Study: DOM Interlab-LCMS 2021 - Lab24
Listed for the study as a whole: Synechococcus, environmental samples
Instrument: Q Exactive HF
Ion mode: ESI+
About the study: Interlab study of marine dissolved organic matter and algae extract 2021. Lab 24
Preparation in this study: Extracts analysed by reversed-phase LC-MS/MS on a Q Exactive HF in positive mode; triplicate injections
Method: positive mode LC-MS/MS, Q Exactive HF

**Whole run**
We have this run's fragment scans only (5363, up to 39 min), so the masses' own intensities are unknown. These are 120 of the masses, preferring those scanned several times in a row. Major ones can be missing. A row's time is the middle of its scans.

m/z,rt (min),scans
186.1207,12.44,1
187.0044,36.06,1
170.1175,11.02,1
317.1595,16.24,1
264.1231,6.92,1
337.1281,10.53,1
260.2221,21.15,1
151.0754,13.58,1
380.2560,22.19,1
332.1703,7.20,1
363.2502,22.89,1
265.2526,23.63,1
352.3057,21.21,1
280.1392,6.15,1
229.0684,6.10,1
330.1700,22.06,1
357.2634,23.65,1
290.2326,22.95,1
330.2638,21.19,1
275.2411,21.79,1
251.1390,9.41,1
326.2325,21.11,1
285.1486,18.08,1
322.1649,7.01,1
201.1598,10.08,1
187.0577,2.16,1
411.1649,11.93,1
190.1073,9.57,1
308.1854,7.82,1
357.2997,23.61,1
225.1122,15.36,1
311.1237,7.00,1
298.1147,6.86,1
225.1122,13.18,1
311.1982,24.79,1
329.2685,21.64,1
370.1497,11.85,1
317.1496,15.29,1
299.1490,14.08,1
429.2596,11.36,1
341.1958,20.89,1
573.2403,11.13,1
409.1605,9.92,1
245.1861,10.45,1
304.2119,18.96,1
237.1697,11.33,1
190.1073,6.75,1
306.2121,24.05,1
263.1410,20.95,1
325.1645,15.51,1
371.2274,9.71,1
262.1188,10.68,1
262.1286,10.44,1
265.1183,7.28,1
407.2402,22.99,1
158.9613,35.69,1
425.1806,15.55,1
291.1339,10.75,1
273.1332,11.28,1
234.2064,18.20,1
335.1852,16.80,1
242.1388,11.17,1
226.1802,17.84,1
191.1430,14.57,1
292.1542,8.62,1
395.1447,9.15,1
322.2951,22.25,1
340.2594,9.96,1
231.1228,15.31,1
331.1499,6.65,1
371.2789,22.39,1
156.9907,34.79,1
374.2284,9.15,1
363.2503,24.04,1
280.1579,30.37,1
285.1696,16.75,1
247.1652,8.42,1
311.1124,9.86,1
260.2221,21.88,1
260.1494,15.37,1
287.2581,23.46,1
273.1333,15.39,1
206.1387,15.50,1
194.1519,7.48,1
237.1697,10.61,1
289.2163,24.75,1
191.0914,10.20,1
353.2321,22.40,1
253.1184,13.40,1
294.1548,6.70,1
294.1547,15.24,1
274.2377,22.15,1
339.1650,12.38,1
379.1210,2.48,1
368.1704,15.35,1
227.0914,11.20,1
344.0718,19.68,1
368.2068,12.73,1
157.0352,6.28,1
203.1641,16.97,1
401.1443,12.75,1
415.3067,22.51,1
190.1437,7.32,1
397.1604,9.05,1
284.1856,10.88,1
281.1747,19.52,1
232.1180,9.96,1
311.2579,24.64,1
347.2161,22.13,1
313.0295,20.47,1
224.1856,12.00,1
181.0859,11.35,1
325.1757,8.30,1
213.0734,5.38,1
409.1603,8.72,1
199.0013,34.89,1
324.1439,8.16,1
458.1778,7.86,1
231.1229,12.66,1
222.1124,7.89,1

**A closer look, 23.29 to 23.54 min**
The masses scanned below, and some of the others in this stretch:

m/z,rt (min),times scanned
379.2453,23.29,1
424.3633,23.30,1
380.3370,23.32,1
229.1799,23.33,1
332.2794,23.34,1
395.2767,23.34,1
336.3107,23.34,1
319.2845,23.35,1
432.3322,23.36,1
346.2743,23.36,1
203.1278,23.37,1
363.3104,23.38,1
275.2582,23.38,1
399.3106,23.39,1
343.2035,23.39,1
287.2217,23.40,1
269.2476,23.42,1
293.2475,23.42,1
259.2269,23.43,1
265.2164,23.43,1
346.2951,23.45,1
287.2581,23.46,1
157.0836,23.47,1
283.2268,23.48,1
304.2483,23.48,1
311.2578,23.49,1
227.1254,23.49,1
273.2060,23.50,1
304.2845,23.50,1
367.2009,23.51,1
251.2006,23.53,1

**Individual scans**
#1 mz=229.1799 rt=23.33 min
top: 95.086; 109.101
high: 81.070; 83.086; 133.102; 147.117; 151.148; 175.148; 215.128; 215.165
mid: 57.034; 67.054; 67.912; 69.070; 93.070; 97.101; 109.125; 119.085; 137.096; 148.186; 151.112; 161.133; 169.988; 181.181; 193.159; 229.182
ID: C13H25O3+; most likely C13H24O3 as [M+H]+. No structure assigned.
Peak assignments:
229.182: C13H25O3+ precursor
215.165: C12H23O3+ (CH2 lost)
193.159: C13H21O+ (2 H2O lost)
175.148: C13H19+ (3 H2O lost)
161.133: C12H17+
151.148: C11H19+ (C2H6O3 lost)
151.112: C10H15O+
147.117: C11H15+
133.102: C10H13+
119.085: C9H11+
109.101: C8H13+
97.101: C7H13+
95.086: C7H11+
93.070: C7H9+
83.086: C6H11+
81.070: C6H9+
69.070: C5H9+
67.054: C5H7+
57.034: C3H5O+

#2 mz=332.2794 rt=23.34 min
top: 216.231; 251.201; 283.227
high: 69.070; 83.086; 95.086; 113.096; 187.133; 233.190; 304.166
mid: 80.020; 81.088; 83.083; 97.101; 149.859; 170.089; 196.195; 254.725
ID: C18H38NO4+; most likely C18H34O4 as [M+NH4]+. No structure assigned. Class: Fatty Acyls.
Peak assignments:
283.227: C17H31O3+
251.201: C16H27O2+
233.190: C16H25O+
187.133: C10H19O3+
113.096: C7H13O+
97.101: C7H13+
95.086: C7H11+
83.086: C6H11+
69.070: C5H9+

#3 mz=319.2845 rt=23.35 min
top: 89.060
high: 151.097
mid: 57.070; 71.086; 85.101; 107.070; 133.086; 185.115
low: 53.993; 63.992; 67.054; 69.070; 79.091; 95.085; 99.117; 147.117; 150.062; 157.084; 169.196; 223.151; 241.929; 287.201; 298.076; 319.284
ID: [M+H]+ of Triethylene Glycol Monododecyl Ether (C18H38O4); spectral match. CCCCCCCCCCCCOCCOCCOCCO Chain isomers are possible.
Peak assignments:
319.284: C18H39O4+ precursor
151.097: C6H15O4+
107.070: C4H11O3+
99.117: C7H15+
85.101: C6H13+
71.086: C5H11+
57.070: C4H9+

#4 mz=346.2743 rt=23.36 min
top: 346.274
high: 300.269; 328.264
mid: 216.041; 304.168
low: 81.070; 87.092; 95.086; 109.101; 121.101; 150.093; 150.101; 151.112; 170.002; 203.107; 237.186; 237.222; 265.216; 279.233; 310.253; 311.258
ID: Composition C22H36NO2+; not identified further.
Peak assignments:
346.274: C22H36NO2+ precursor
328.264: C22H34NO+ (H2O lost)
310.253: C22H32N+ (2 H2O lost)
300.269: C21H34N+ (CH2O2 lost)
279.233: C18H31O2+ (C4H5N lost)
265.216: C17H29O2+ (C5H7N lost)
237.222: C16H29O+
237.186: C15H25O2+
203.107: C13H15O2+
151.112: C10H15O+
121.101: C9H13+
109.101: C8H13+
95.086: C7H11+
81.070: C6H9+

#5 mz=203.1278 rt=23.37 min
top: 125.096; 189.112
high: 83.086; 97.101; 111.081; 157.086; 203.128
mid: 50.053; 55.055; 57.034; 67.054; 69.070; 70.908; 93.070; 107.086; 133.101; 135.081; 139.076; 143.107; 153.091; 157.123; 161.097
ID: [M+H]+ of C10H18O4; a weak lead is Sebacic acid, O=C(O)CCCCCCCCC(=O)O or something close to it.
Chance of each structure for C10H18O4 [M+H]+:
0.18 Sebacic acid, O=C(O)CCCCCCCCC(=O)O
0.05 COC(=O)CCCCCCCC(=O)O
0.77 none of these
Peak assignments:
203.128: C10H19O4+ precursor
189.112: C9H17O4+ (CH2 lost)
157.123: C9H17O2+ (CH2O2 lost)
157.086: C8H13O3+ (C2H6O lost)
153.091: C9H13O2+
143.107: C8H15O2+ (C2H4O2 lost)
139.076: C8H11O2+
135.081: C9H11O+
125.096: C8H13O+ (C2H6O3 lost)
111.081: C7H11O+ (C3H8O3 lost)
107.086: C8H11+
97.101: C7H13+
93.070: C7H9+
83.086: C6H11+
69.070: C5H9+
67.054: C5H7+
57.034: C3H5O+
55.055: C4H7+

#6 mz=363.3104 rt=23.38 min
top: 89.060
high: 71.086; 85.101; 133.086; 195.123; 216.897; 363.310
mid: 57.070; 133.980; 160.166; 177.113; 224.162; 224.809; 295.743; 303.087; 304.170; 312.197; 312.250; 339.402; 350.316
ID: [M+H]+ of C20H42O5; probably 3,6,9,12-Tetraoxatetracosan-1-ol, CCCCCCCCCCCCOCCOCCOCCOCCO or a near isomer. Class: Organooxygen compounds.
Chance of each structure for C20H42O5 [M+H]+:
0.42 3,6,9,12-Tetraoxatetracosan-1-ol, CCCCCCCCCCCCOCCOCCOCCOCCO
0.04 2-[2-[2-[2-(3-methylundecoxy)ethoxy]ethoxy]ethoxy]ethanol, CCCCCCCCC(C)CCOCCOCCOCCOCCO
0.54 none of these
Peak assignments:
363.310: C20H43O5+ precursor
195.123: C8H19O5+
85.101: C6H13+
71.086: C5H11+
57.070: C4H9+

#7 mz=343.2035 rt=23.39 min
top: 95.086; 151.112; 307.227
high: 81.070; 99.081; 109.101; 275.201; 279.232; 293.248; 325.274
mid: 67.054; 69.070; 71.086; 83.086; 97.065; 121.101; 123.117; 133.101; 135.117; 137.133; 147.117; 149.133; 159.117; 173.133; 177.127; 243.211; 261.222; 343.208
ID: Losses from the precursor: HCl to 307.227. Fragments with one fitting formula: 173.133 C13H17+, 159.117 C12H15+, 151.112 C10H15O+, 149.133 C11H17+, 147.117 C11H15+, 137.133 C10H17+, 135.117 C10H15+, 133.101 C10H13+, 123.117 C9H15+, 121.101 C9H13+, 109.101 C8H13+, 99.081 C6H11O+, 97.065 C6H9O+, 95.086 C7H11+, 83.086 C6H11+, 81.070 C6H9+, 71.086 C5H11+, 69.070 C5H9+, 67.054 C5H7+. No formula scored well. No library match.

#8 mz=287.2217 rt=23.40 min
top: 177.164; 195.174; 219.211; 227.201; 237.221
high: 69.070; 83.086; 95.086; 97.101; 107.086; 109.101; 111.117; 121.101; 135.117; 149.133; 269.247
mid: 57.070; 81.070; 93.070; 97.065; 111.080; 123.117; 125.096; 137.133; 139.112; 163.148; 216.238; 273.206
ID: C16H31O4+; most likely C16H30O4 as [M+H]+. No structure assigned. Class: Fatty Acyls.
Peak assignments:
273.206: C15H29O4+ (CH2 lost)
227.201: C14H27O2+ (C2H4O2 lost)
195.174: C13H23O+ (C3H8O3 lost)
177.164: C13H21+
149.133: C11H17+
139.112: C9H15O+
137.133: C10H17+
135.117: C10H15+
125.096: C8H13O+
123.117: C9H15+
121.101: C9H13+
111.117: C8H15+
111.080: C7H11O+
109.101: C8H13+
107.086: C8H11+
97.101: C7H13+
97.065: C6H9O+
95.086: C7H11+
93.070: C7H9+
83.086: C6H11+
81.070: C6H9+
69.070: C5H9+
57.070: C4H9+

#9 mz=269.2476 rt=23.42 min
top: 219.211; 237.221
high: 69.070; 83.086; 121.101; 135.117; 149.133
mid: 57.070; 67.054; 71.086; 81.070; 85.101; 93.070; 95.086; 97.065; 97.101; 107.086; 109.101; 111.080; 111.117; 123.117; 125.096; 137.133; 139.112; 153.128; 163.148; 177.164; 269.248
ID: Composition C17H33O2+; not identified further. Class: Fatty Acyls.
Peak assignments:
269.248: C17H33O2+ precursor
237.221: C16H29O+ (CH4O lost)
219.211: C16H27+
153.128: C10H17O+
139.112: C9H15O+
137.133: C10H17+
135.117: C10H15+
125.096: C8H13O+
123.117: C9H15+
121.101: C9H13+
111.117: C8H15+
111.080: C7H11O+
109.101: C8H13+
107.086: C8H11+
97.101: C7H13+
97.065: C6H9O+
95.086: C7H11+
93.070: C7H9+
85.101: C6H13+
83.086: C6H11+
81.070: C6H9+
71.086: C5H11+
69.070: C5H9+
67.054: C5H7+
57.070: C4H9+

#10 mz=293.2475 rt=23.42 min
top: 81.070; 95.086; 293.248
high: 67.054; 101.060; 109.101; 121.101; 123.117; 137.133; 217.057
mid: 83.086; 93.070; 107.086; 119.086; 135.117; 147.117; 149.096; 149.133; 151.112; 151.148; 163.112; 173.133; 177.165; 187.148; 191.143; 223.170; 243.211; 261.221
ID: Composition C19H33O2+; not identified further. Class: Fatty Acyls.
Peak assignments:
293.248: C19H33O2+ precursor
261.221: C18H29O+ (CH4O lost)
243.211: C18H27+
223.170: C14H23O2+ (C5H10 lost)
191.143: C13H19O+
177.165: C13H21+
163.112: C11H15O+
151.148: C11H19+
151.112: C10H15O+
149.133: C11H17+
149.096: C10H13O+
147.117: C11H15+
137.133: C10H17+
135.117: C10H15+
123.117: C9H15+
121.101: C9H13+
119.086: C9H11+
109.101: C8H13+
107.086: C8H11+
101.060: C5H9O2+
95.086: C7H11+
93.070: C7H9+
83.086: C6H11+
81.070: C6H9+
67.054: C5H7+

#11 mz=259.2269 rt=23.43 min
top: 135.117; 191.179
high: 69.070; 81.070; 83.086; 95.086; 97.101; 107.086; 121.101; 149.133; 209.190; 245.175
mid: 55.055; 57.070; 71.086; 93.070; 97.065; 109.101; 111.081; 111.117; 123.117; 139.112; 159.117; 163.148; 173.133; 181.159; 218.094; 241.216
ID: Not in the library, but it fragments like Methyl 12-hydroxyoctadecanoate (CCCCCCC(O)CCCCCCCCCCC(=O)OC) offset by -56.0626 = -C4H8. (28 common, 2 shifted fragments) So [M+H]+ of C15H30O3. Most simply C4H8 fewer (shorter chain), position undetermined. The scaffold is a hypothesis.
Peak assignments:
209.190: C14H25O+
191.179: C14H23+
181.159: C12H21O+
163.148: C12H19+
139.112: C9H15O+
135.117: C10H15+
123.117: C9H15+
121.101: C9H13+
111.117: C8H15+
111.081: C7H11O+
109.101: C8H13+
107.086: C8H11+
97.101: C7H13+
97.065: C6H9O+
95.086: C7H11+
93.070: C7H9+
83.086: C6H11+
81.070: C6H9+
71.086: C5H11+
69.070: C5H9+
57.070: C4H9+
55.055: C4H7+

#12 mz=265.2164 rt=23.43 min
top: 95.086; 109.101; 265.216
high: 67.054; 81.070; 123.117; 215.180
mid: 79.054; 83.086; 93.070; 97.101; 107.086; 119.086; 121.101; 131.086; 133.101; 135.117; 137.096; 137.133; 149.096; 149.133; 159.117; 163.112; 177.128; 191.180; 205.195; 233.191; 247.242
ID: Composition C17H29O2+; not identified further. Class: Fatty Acyls.
Peak assignments:
265.216: C17H29O2+ precursor
233.191: C16H25O+ (CH4O lost)
215.180: C16H23+
205.195: C15H25+ (C2H4O2 lost)
191.180: C14H23+ (C3H6O2 lost)
177.128: C12H17O+ (C5H12O lost)
163.112: C11H15O+
149.133: C11H17+
149.096: C10H13O+
137.133: C10H17+
137.096: C9H13O+
135.117: C10H15+
133.101: C10H13+
131.086: C10H11+
123.117: C9H15+
121.101: C9H13+
119.086: C9H11+
109.101: C8H13+
107.086: C8H11+
97.101: C7H13+
95.086: C7H11+
93.070: C7H9+
83.086: C6H11+
81.070: C6H9+
79.054: C6H7+
67.054: C5H7+

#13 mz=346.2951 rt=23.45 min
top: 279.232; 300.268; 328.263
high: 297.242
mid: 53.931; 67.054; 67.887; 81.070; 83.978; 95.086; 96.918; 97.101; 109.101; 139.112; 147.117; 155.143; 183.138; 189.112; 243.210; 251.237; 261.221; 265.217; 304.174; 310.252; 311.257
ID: C19H40NO4+; most likely C19H36O4 as [M+NH4]+. No structure assigned.
Peak assignments:
311.257: C19H35O3+ (H2O + NH3 lost)
297.242: C18H33O3+
279.232: C18H31O2+
265.217: C17H29O2+
261.221: C18H29O+
251.237: C17H31O+
243.210: C18H27+
189.112: C9H17O4+
183.138: C11H19O2+
155.143: C10H19O+
147.117: C11H15+
139.112: C9H15O+
109.101: C8H13+
97.101: C7H13+
95.086: C7H11+
81.070: C6H9+
67.054: C5H7+

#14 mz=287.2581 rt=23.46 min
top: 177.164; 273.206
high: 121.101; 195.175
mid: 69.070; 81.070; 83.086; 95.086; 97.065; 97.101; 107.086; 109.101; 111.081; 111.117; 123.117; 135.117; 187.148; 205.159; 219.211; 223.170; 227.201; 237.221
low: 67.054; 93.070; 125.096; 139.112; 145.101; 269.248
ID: C17H35O3+; most likely C17H34O3 as [M+H]+. No structure assigned. Much of the strong signal is not assigned to this ion.

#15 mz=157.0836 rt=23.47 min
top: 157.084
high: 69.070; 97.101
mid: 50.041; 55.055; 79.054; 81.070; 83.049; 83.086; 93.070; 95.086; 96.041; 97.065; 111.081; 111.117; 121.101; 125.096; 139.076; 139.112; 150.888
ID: Ion formula probably C6H14NaO3+. A better scan would help confirm this.

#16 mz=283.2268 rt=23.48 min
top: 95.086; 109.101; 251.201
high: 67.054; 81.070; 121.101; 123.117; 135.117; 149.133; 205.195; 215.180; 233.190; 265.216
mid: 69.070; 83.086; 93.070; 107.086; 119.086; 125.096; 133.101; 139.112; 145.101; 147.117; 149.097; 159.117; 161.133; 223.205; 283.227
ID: A weak lead: FA 16:2;O methyl ester, C17H30O3, [M+H]+.
Peak assignments:
283.227: C17H31O3+ precursor
265.216: C17H29O2+ (H2O lost)
251.201: C16H27O2+ (CH4O lost)
233.190: C16H25O+
223.205: C15H27O+ (C2H4O2 lost)
215.180: C16H23+
205.195: C15H25+ (C2H6O3 lost)
149.133: C11H17+
149.097: C10H13O+
147.117: C11H15+
145.101: C11H13+
139.112: C9H15O+
135.117: C10H15+
133.101: C10H13+
125.096: C8H13O+
123.117: C9H15+
121.101: C9H13+
119.086: C9H11+
109.101: C8H13+
107.086: C8H11+
95.086: C7H11+
93.070: C7H9+
83.086: C6H11+
81.070: C6H9+
69.070: C5H9+
67.054: C5H7+

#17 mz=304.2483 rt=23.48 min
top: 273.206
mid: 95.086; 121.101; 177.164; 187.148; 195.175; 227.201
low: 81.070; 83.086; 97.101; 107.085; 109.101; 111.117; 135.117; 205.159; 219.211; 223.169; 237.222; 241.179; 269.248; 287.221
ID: Composition C16H34NO4+; not identified further.
Peak assignments:
287.221: C16H31O4+ (NH3 lost)
273.206: C15H29O4+ (CH5N lost)
227.201: C14H27O2+ (C2H7NO2 lost)
195.175: C13H23O+
187.148: C14H19+
177.164: C13H21+
121.101: C9H13+
95.086: C7H11+

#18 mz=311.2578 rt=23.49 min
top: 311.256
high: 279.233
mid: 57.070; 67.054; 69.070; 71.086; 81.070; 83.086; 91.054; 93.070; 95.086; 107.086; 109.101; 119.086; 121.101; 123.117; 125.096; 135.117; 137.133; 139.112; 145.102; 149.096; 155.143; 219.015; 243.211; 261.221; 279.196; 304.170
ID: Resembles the [M+H-H2O]+ spectrum of 8-hydroxy-8-(3-octyloxiran-2-yl)octanoic acid (CCCCCCCCC1OC1C(O)CCCCCCC(=O)O, m/z 297.2424); the precursor differs by +CH2. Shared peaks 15, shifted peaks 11. That gives C19H35O3+. The formula is firmer than the structure.
Peak assignments:
311.256: C19H35O3+ precursor
279.233: C18H31O2+ (CH4O lost)
261.221: C18H29O+
243.211: C18H27+
155.143: C10H19O+
149.096: C10H13O+
145.102: C11H13+
139.112: C9H15O+
137.133: C10H17+
135.117: C10H15+
125.096: C8H13O+
123.117: C9H15+
121.101: C9H13+
119.086: C9H11+
109.101: C8H13+
107.086: C8H11+
95.086: C7H11+
93.070: C7H9+
83.086: C6H11+
81.070: C6H9+
71.086: C5H11+
69.070: C5H9+
67.054: C5H7+
57.070: C4H9+

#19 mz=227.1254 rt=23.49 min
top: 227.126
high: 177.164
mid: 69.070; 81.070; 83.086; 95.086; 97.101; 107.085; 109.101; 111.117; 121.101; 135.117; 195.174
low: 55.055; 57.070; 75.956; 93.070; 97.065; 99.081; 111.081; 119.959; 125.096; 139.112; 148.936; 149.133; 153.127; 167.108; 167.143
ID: C10H20NaO4+; most likely C10H20O4 as [M+Na]+. No structure assigned.
Peak assignments:
227.126: C10H20NaO4+ precursor
167.108: C10H15O2+
153.127: C10H17O+
139.112: C9H15O+
135.117: C10H15+
125.096: C8H13O+
121.101: C9H13+
111.117: C8H15+
111.081: C7H11O+
109.101: C8H13+
107.085: C8H11+
99.081: C6H11O+
97.101: C7H13+
97.065: C6H9O+
95.086: C7H11+
93.070: C7H9+
83.086: C6H11+
81.070: C6H9+
69.070: C5H9+
57.070: C4H9+
55.055: C4H7+

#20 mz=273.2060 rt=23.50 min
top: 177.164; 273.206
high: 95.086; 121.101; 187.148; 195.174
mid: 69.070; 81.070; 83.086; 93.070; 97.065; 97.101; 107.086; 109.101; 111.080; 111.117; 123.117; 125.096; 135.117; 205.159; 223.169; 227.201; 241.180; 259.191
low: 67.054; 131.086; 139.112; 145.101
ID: Composition C15H29O4+; not identified further. Class: Fatty Acyls.
Peak assignments:
273.206: C15H29O4+ precursor
259.191: C14H27O4+ (CH2 lost)
241.180: C14H25O3+ (CH4O lost)
227.201: C14H27O2+ (CH2O2 lost)
223.169: C14H23O2+
205.159: C14H21O+
195.174: C13H23O+ (C2H6O3 lost)
187.148: C14H19+
177.164: C13H21+
145.101: C11H13+
139.112: C9H15O+
135.117: C10H15+
131.086: C10H11+
125.096: C8H13O+
123.117: C9H15+
121.101: C9H13+
111.117: C8H15+
111.080: C7H11O+
109.101: C8H13+
107.086: C8H11+
97.101: C7H13+
97.065: C6H9O+
95.086: C7H11+
93.070: C7H9+
83.086: C6H11+
81.070: C6H9+
69.070: C5H9+
67.054: C5H7+

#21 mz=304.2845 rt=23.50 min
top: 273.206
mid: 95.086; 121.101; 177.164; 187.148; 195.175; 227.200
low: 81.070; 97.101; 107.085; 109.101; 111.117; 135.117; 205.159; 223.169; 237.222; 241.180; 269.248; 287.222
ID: Appears at about the same time as scan 14, and together they fit one molecule, C17H34O3, as [M+H]+ there and [M+NH4]+ here. So this ion is probably C17H38NO3+.

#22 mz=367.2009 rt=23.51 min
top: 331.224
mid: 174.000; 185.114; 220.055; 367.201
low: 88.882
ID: Losses from the precursor: HCl to 331.224. No formula scored well. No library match.

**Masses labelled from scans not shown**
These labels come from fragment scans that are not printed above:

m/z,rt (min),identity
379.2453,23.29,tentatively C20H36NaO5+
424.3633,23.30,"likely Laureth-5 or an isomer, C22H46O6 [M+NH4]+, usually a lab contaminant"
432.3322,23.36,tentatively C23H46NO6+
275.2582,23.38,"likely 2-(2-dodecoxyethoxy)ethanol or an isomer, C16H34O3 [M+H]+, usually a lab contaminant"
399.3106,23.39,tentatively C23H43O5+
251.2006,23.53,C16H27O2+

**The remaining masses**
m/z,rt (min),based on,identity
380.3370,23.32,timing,"probably [M+NH4]+ of the molecule that gives 363.3104 (likely 3,6,9,12-Tetraoxatetracosan-1-ol or an isomer), usually a lab contaminant"
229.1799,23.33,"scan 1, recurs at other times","probably C13H24O3 [M+H]+ (perhaps background, or a peak's tail)"
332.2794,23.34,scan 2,probably C18H34O4 [M+NH4]+
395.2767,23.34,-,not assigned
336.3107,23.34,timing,"probably [M+NH4]+ of the molecule that gives 319.2845 (putatively Triethylene Glycol Monododecyl Ether or an isomer), usually a lab contaminant"
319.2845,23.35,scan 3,"putatively Triethylene Glycol Monododecyl Ether or an isomer, C18H38O4 [M+H]+, usually a lab contaminant"
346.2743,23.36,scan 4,C22H36NO2+
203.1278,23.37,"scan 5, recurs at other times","tentatively Sebacic acid or an isomer, C10H18O4 [M+H]+ (perhaps background, or a peak's tail)"
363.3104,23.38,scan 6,"likely 3,6,9,12-Tetraoxatetracosan-1-ol or an isomer, C20H42O5 [M+H]+, usually a lab contaminant"
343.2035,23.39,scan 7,not assigned
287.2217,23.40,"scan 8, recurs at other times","probably C16H30O4 [M+H]+ (perhaps background, or a peak's tail)"
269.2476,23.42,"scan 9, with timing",probably [M+H-H2O]+ of the molecule that gives 287.2581 (C17H34O3)
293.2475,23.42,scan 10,C19H33O2+
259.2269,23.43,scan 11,probably C15H30O3 [M+H]+
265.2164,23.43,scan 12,C17H29O2+
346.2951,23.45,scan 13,probably C19H36O4 [M+NH4]+
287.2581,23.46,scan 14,probably C17H34O3 [M+H]+ (the spectrum may be mixed)
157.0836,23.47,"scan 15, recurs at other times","tentatively C6H14NaO3+ (perhaps background, or a peak's tail)"
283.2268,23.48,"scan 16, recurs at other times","tentatively FA 16:2;O methyl ester, C17H30O3 [M+H]+ (perhaps background, or a peak's tail)"
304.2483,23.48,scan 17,C16H34NO4+
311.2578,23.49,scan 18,C19H35O3+
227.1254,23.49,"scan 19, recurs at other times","probably C10H20O4 [M+Na]+ (perhaps background, or a peak's tail)"
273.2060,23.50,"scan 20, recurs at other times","C15H29O4+ (perhaps background, or a peak's tail)"
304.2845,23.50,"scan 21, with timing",probably [M+NH4]+ of the molecule that gives 287.2581 (C17H34O3)
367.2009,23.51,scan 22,not assigned

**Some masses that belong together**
- At 23.35 min, 2 masses probably come from one molecule, putatively Triethylene Glycol Monododecyl Ether or an isomer (C18H38O4), usually a lab contaminant: 319.2845 [M+H]+ and 336.3107 [M+NH4]+.
- At 23.38 min, 2 masses probably come from one molecule, likely 3,6,9,12-Tetraoxatetracosan-1-ol or an isomer (C20H42O5), usually a lab contaminant: 363.3104 [M+H]+ and 380.3370 [M+NH4]+.
- At 23.46 min, 3 masses probably come from one molecule, C17H34O3: 287.2581 [M+H]+, 304.2845 [M+NH4]+ and 269.2476 [M+H-H2O]+.